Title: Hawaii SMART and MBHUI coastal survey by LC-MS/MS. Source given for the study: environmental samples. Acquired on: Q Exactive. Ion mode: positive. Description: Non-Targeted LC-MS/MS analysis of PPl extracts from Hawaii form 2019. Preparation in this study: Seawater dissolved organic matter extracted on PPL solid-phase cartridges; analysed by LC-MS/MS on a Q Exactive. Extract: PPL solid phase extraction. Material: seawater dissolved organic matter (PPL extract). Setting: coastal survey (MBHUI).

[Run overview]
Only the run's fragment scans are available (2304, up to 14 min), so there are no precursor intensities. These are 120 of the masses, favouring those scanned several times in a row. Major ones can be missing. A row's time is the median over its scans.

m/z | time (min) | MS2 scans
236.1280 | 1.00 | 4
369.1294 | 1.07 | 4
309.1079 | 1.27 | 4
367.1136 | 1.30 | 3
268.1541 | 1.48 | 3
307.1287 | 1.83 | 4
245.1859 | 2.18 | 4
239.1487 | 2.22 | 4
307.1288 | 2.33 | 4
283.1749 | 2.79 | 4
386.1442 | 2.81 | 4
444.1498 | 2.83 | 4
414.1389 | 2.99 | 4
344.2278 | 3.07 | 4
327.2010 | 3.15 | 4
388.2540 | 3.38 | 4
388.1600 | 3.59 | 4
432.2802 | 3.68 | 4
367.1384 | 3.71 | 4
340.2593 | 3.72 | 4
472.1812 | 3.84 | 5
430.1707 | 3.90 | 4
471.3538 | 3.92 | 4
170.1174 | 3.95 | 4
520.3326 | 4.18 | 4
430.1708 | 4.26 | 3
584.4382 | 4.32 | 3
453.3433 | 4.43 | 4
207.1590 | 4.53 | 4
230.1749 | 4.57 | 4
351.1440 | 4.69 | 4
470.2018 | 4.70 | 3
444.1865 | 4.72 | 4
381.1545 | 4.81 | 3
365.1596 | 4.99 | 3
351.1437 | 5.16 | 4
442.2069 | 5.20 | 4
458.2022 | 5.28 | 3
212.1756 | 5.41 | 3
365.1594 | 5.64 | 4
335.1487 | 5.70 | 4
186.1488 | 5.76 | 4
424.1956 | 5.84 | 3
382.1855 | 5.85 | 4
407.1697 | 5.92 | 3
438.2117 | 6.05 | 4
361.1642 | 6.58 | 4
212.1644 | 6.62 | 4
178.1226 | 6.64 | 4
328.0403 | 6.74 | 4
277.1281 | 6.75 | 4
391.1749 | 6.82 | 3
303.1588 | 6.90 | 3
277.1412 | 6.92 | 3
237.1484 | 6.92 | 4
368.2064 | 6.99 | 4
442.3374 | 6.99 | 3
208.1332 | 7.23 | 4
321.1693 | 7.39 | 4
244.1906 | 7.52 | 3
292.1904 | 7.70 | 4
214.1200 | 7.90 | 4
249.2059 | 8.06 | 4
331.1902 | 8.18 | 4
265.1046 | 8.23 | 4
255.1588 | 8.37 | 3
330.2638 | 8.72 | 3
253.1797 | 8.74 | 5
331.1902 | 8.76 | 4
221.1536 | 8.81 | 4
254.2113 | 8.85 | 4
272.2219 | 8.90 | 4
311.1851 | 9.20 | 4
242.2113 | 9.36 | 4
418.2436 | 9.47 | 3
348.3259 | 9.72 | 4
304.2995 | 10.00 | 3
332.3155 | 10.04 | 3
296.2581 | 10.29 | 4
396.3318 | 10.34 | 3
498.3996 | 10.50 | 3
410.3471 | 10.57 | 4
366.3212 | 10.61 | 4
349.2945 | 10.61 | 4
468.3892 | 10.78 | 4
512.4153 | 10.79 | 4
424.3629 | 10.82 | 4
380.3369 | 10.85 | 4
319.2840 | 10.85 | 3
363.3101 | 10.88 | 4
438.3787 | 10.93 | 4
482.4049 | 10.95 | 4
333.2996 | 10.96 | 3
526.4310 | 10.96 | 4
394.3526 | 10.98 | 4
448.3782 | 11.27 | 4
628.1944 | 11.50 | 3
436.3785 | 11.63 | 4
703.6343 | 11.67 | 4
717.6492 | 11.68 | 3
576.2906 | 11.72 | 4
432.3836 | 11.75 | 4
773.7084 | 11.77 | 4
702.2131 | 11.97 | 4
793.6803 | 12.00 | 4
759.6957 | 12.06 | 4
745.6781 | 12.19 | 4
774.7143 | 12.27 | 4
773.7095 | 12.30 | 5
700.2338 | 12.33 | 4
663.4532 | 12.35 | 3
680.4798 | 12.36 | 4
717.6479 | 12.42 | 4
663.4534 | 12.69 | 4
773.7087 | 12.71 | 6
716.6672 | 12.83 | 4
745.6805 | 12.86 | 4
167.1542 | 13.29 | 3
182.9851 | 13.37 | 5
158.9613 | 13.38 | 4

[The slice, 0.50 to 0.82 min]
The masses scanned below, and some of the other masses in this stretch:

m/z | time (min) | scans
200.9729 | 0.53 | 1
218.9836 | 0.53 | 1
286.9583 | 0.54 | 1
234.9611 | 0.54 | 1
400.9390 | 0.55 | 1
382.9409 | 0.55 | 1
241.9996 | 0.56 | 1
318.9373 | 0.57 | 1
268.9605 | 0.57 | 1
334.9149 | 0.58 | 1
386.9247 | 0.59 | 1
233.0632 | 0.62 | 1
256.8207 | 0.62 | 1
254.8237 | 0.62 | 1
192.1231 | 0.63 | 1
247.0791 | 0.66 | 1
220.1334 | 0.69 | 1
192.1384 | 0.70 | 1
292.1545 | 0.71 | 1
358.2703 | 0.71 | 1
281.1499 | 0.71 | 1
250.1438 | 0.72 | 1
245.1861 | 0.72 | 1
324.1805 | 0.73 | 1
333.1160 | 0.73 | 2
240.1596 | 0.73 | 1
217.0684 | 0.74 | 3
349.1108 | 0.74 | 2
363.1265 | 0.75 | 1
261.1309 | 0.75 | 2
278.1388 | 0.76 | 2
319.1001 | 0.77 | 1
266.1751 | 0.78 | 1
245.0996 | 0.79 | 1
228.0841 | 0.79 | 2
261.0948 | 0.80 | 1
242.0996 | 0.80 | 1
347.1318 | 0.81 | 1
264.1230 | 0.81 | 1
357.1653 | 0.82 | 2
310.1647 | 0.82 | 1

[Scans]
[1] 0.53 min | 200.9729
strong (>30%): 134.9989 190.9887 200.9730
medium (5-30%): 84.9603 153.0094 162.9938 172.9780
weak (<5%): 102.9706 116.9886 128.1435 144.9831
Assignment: Reads as calcium adduct ion (CaC8H3NO3+). Estimated probability 0.93.

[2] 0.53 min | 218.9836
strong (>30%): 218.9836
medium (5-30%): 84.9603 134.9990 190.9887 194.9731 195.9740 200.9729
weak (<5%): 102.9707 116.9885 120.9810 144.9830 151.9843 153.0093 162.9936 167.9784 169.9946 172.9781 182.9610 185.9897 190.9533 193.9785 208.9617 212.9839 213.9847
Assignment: Reads as inorganic or metal-containing ion. Estimated probability 0.80.

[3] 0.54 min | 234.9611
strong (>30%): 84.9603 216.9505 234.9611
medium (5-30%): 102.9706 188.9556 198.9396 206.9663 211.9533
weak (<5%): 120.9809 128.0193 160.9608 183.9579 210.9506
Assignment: Reads as inorganic or metal-containing ion. Estimated probability 0.80.

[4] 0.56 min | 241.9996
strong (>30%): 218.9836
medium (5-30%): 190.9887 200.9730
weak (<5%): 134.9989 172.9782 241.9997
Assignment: Reads as inorganic or metal-containing ion. Estimated probability 0.80.

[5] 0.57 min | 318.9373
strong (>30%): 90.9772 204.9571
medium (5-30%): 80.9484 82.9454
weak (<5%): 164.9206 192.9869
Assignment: Reads as inorganic or metal-containing ion. Estimated probability 0.80.

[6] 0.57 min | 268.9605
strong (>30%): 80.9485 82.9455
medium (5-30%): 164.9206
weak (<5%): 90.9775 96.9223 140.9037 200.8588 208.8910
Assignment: Reads as inorganic or metal-containing ion. Estimated probability 0.80.

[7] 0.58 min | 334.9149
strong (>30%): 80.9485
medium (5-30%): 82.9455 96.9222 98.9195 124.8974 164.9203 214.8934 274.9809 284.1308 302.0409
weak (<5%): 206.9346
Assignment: Reads as inorganic or metal-containing ion. Estimated probability 0.80.

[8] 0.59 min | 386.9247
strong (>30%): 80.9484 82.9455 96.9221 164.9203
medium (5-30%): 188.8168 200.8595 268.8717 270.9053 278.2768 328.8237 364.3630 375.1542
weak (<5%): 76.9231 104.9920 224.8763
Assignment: Reads as inorganic or metal-containing ion. Estimated probability 0.80.

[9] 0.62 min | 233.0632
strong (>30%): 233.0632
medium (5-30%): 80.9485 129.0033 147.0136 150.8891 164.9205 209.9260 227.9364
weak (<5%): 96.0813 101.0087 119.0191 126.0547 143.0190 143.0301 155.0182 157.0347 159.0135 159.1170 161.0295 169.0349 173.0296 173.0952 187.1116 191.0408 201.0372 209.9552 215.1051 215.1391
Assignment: Tentative composition C7H14NaO7+. This spectrum alone may not be enough to confirm it.

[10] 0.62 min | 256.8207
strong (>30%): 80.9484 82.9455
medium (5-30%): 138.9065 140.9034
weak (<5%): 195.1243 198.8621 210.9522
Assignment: Reads as inorganic or metal-containing ion. Estimated probability 0.80.

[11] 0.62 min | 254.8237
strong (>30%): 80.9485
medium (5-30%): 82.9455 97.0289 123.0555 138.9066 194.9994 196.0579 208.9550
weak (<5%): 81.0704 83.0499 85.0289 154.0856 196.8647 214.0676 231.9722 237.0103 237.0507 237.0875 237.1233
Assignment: Reads as salt cluster ion (Cl4Na5+). Estimated probability 0.96.

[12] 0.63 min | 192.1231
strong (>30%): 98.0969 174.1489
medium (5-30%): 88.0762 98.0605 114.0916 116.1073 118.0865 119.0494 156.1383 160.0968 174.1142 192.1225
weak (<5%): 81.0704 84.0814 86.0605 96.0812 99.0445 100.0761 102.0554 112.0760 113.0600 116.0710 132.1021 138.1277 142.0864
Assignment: Composition C8H18NO4+; not identified further. A better scan would help confirm this.

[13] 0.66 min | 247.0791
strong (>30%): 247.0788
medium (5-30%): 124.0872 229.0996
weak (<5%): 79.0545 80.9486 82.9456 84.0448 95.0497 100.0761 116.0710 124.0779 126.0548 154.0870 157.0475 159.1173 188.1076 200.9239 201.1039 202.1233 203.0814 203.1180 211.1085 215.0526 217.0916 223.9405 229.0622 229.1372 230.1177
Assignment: Neutral losses: CH4O to 215.0526. By mass alone: 159.1173 C12H15+, 154.0870 C8H12NO2+, 124.0872 C6H10N3+, 116.0710 C5H10NO2+, 100.0761 C5H10NO+, 95.0497 C6H7O+, 84.0448 C4H6NO+, 79.0545 C6H7+.

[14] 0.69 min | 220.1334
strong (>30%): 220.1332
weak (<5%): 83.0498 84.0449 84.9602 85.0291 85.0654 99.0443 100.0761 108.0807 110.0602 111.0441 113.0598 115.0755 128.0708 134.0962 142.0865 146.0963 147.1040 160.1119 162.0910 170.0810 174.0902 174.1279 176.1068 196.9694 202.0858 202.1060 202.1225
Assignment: Tentative composition C13H18NO2+. Estimated probability 0.88.
Peak formulas, by exact mass:
- 83.0498 C5H7O+
- 84.0449 C4H6NO+
- 85.0291 C4H5O2+
- 85.0654 C5H9O+
- 99.0443 C5H7O2+
- 100.0761 C5H10NO+
- 108.0807 C7H10N+
- 110.0602 C6H8NO+
- 111.0441 C6H7O2+
- 113.0598 C6H9O2+
- 115.0755 C6H11O2+
- 128.0708 C6H10NO2+ (C7H8 lost)
- 134.0962 C9H12N+ (C4H6O2 lost)
- 142.0865 C7H12NO2+ (C6H6 lost)
- 146.0963 C10H12N+ (C3H6O2 lost)
- 147.1040 C10H13N+•
- 160.1119 C11H14N+ (C2H4O2 lost)
- 162.0910 C10H12NO+ (C3H6O lost)
- 174.1279 C12H16N+ (CH2O2 lost)
- 176.1068 C11H14NO+ (C2H4O lost)
- 202.1225 C13H16NO+ (H2O lost)
- 220.1332 precursor

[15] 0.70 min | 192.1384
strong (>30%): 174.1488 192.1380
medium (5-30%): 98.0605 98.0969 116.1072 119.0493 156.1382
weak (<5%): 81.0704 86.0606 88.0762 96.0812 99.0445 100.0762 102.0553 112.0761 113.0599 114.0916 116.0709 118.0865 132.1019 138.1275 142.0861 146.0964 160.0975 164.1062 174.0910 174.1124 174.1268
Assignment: Composition C12H18NO+; not identified further.

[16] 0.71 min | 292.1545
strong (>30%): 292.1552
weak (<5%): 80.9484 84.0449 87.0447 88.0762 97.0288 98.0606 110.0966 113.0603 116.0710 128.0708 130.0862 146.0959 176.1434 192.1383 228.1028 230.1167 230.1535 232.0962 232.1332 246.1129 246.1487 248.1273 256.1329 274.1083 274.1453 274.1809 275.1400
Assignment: Tentative composition C16H22NO4+. Estimated probability 0.80.
Peak formulas, by exact mass:
- 84.0449 C4H6NO+
- 87.0447 C4H7O2+
- 88.0762 C4H10NO+
- 97.0288 C5H5O2+
- 98.0606 C5H8NO+
- 110.0966 C7H12N+
- 113.0603 C6H9O2+
- 116.0710 C5H10NO2+
- 128.0708 C6H10NO2+
- 130.0862 C6H12NO2+
- 146.0959 C10H12N+
- 176.1434 C12H18N+
- 192.1383 C12H18NO+
- 228.1028 C14H14NO2+
- 232.1332 C14H18NO2+ (C2H4O2 lost)
- 246.1129 C14H16NO3+ (C2H6O lost)
- 246.1487 C15H20NO2+ (CH2O2 lost)
- 256.1329 C16H18NO2+ (2 H2O lost)
- 274.1453 C16H20NO3+ (H2O lost)
- 292.1552 precursor

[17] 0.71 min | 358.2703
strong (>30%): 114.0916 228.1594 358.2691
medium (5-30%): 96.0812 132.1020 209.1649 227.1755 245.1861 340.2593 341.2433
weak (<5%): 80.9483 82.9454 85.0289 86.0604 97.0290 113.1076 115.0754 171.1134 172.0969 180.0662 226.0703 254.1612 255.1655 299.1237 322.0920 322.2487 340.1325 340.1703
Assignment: Tentatively 6-[6-(6-aminohexanoylamino)hexanoylamino]hexanoic acid, NCCCCCC(=O)NCCCCCC(=O)NCCCCCC(=O)O (C18H35N3O4, [M+H]+). Estimated probability 0.70.
Possible structures for C18H35N3O4 [M+H]+ (probability):
- 6-[6-(6-aminohexanoylamino)hexanoylamino]hexanoic acid, NCCCCCC(=O)NCCCCCC(=O)NCCCCCC(=O)O (70%)
- none of these (30%)
Peak formulas, by exact mass:
- 96.0812 C6H10N+
- 113.1076 C6H13N2+
- 114.0916 C6H12NO+
- 132.1020 C6H14NO2+
- 209.1649 C12H21N2O+
- 227.1755 C12H23N2O2+
- 228.1594 C12H22NO3+
- 245.1861 C12H25N2O3+
- 358.2691 precursor

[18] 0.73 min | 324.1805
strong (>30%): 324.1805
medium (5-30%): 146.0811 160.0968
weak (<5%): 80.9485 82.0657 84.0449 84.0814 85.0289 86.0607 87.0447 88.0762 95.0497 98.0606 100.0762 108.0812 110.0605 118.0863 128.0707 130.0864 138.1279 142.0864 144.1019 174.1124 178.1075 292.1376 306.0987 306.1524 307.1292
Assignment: Tentative composition C17H26NO5+. Estimated probability 0.72.
Peak formulas, by exact mass:
- 82.0657 C5H8N+
- 84.0449 C4H6NO+
- 84.0814 C5H10N+
- 85.0289 C4H5O2+
- 86.0607 C4H8NO+
- 87.0447 C4H7O2+
- 88.0762 C4H10NO+
- 95.0497 C6H7O+
- 98.0606 C5H8NO+
- 100.0762 C5H10NO+
- 108.0812 C7H10N+
- 110.0605 C6H8NO+
- 118.0863 C5H12NO2+
- 128.0707 C6H10NO2+
- 130.0864 C6H12NO2+
- 138.1279 C9H16N+
- 142.0864 C7H12NO2+
- 144.1019 C7H14NO2+
- 146.0811 C6H12NO3+
- 160.0968 C7H14NO3+
- 174.1124 C8H16NO3+
- 178.1075 C7H16NO4+
- 324.1805 precursor

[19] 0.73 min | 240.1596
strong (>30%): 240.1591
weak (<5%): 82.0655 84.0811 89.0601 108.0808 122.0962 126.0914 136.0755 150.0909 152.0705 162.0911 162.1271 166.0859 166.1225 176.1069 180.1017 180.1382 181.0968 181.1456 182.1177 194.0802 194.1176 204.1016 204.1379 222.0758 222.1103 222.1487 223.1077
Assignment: Tentative composition C13H22NO3+. Estimated probability 0.67.
Peak formulas, by exact mass:
- 82.0655 C5H8N+
- 84.0811 C5H10N+
- 108.0808 C7H10N+
- 122.0962 C8H12N+
- 126.0914 C7H12NO+
- 136.0755 C8H10NO+
- 150.0909 C9H12NO+ (C4H10O2 lost)
- 152.0705 C8H10NO2+ (C5H12O lost)
- 162.0911 C10H12NO+
- 166.0859 C9H12NO2+ (C4H10O lost)
- 166.1225 C10H16NO+ (C3H6O2 lost)
- 176.1069 C11H14NO+
- 180.1017 C10H14NO2+ (C3H8O lost)
- 180.1382 C11H18NO+ (C2H4O2 lost)
- 182.1177 C10H16NO2+ (C3H6O lost)
- 194.1176 C11H16NO2+ (C2H6O lost)
- 204.1379 C13H18NO+ (2 H2O lost)
- 222.1487 C13H20NO2+ (H2O lost)
- 240.1591 precursor

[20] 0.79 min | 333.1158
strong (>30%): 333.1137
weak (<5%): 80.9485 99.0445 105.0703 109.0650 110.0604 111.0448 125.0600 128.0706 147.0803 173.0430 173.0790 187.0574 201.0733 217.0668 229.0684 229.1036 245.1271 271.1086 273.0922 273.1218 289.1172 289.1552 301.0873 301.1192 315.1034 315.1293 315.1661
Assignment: Reads as calcium adduct ion (CaC12H25N2O4S+). Estimated probability 0.61.

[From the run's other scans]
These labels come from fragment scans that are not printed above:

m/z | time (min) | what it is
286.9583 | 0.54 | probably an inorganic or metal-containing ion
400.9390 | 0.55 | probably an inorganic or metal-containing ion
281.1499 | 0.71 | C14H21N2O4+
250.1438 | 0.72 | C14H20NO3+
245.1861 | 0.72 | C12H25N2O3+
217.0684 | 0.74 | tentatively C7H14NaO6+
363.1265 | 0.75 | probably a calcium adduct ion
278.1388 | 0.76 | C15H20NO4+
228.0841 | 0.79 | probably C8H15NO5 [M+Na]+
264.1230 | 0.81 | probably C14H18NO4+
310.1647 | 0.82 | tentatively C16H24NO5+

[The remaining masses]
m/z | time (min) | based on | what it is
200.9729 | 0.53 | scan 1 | probably a calcium adduct ion
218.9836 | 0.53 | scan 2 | probably an inorganic or metal-containing ion
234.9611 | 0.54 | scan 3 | probably an inorganic or metal-containing ion
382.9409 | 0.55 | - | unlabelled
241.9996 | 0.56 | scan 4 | probably an inorganic or metal-containing ion
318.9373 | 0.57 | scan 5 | probably an inorganic or metal-containing ion
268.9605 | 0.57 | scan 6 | probably an inorganic or metal-containing ion
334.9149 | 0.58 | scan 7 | probably an inorganic or metal-containing ion
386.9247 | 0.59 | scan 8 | probably an inorganic or metal-containing ion
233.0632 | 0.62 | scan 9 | tentatively C7H14NaO7+
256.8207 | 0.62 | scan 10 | probably an inorganic or metal-containing ion
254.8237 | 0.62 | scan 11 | probably a salt cluster ion
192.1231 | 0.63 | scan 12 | probably C8H18NO4+
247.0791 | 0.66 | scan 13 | unlabelled
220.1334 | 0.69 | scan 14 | tentatively C13H18NO2+
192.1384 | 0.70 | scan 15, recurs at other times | probably C12H18NO+ (perhaps background, or a peak's tail)
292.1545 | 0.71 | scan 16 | tentatively C16H22NO4+
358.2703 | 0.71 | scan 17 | tentatively 6-[6-(6-aminohexanoylamino)hexanoylamino]hexanoic acid, C18H35N3O4 [M+H]+, usually a lab contaminant
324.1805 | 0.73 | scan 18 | tentatively C17H26NO5+
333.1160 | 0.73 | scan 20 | probably a calcium adduct ion
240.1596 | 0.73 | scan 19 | tentatively C13H22NO3+
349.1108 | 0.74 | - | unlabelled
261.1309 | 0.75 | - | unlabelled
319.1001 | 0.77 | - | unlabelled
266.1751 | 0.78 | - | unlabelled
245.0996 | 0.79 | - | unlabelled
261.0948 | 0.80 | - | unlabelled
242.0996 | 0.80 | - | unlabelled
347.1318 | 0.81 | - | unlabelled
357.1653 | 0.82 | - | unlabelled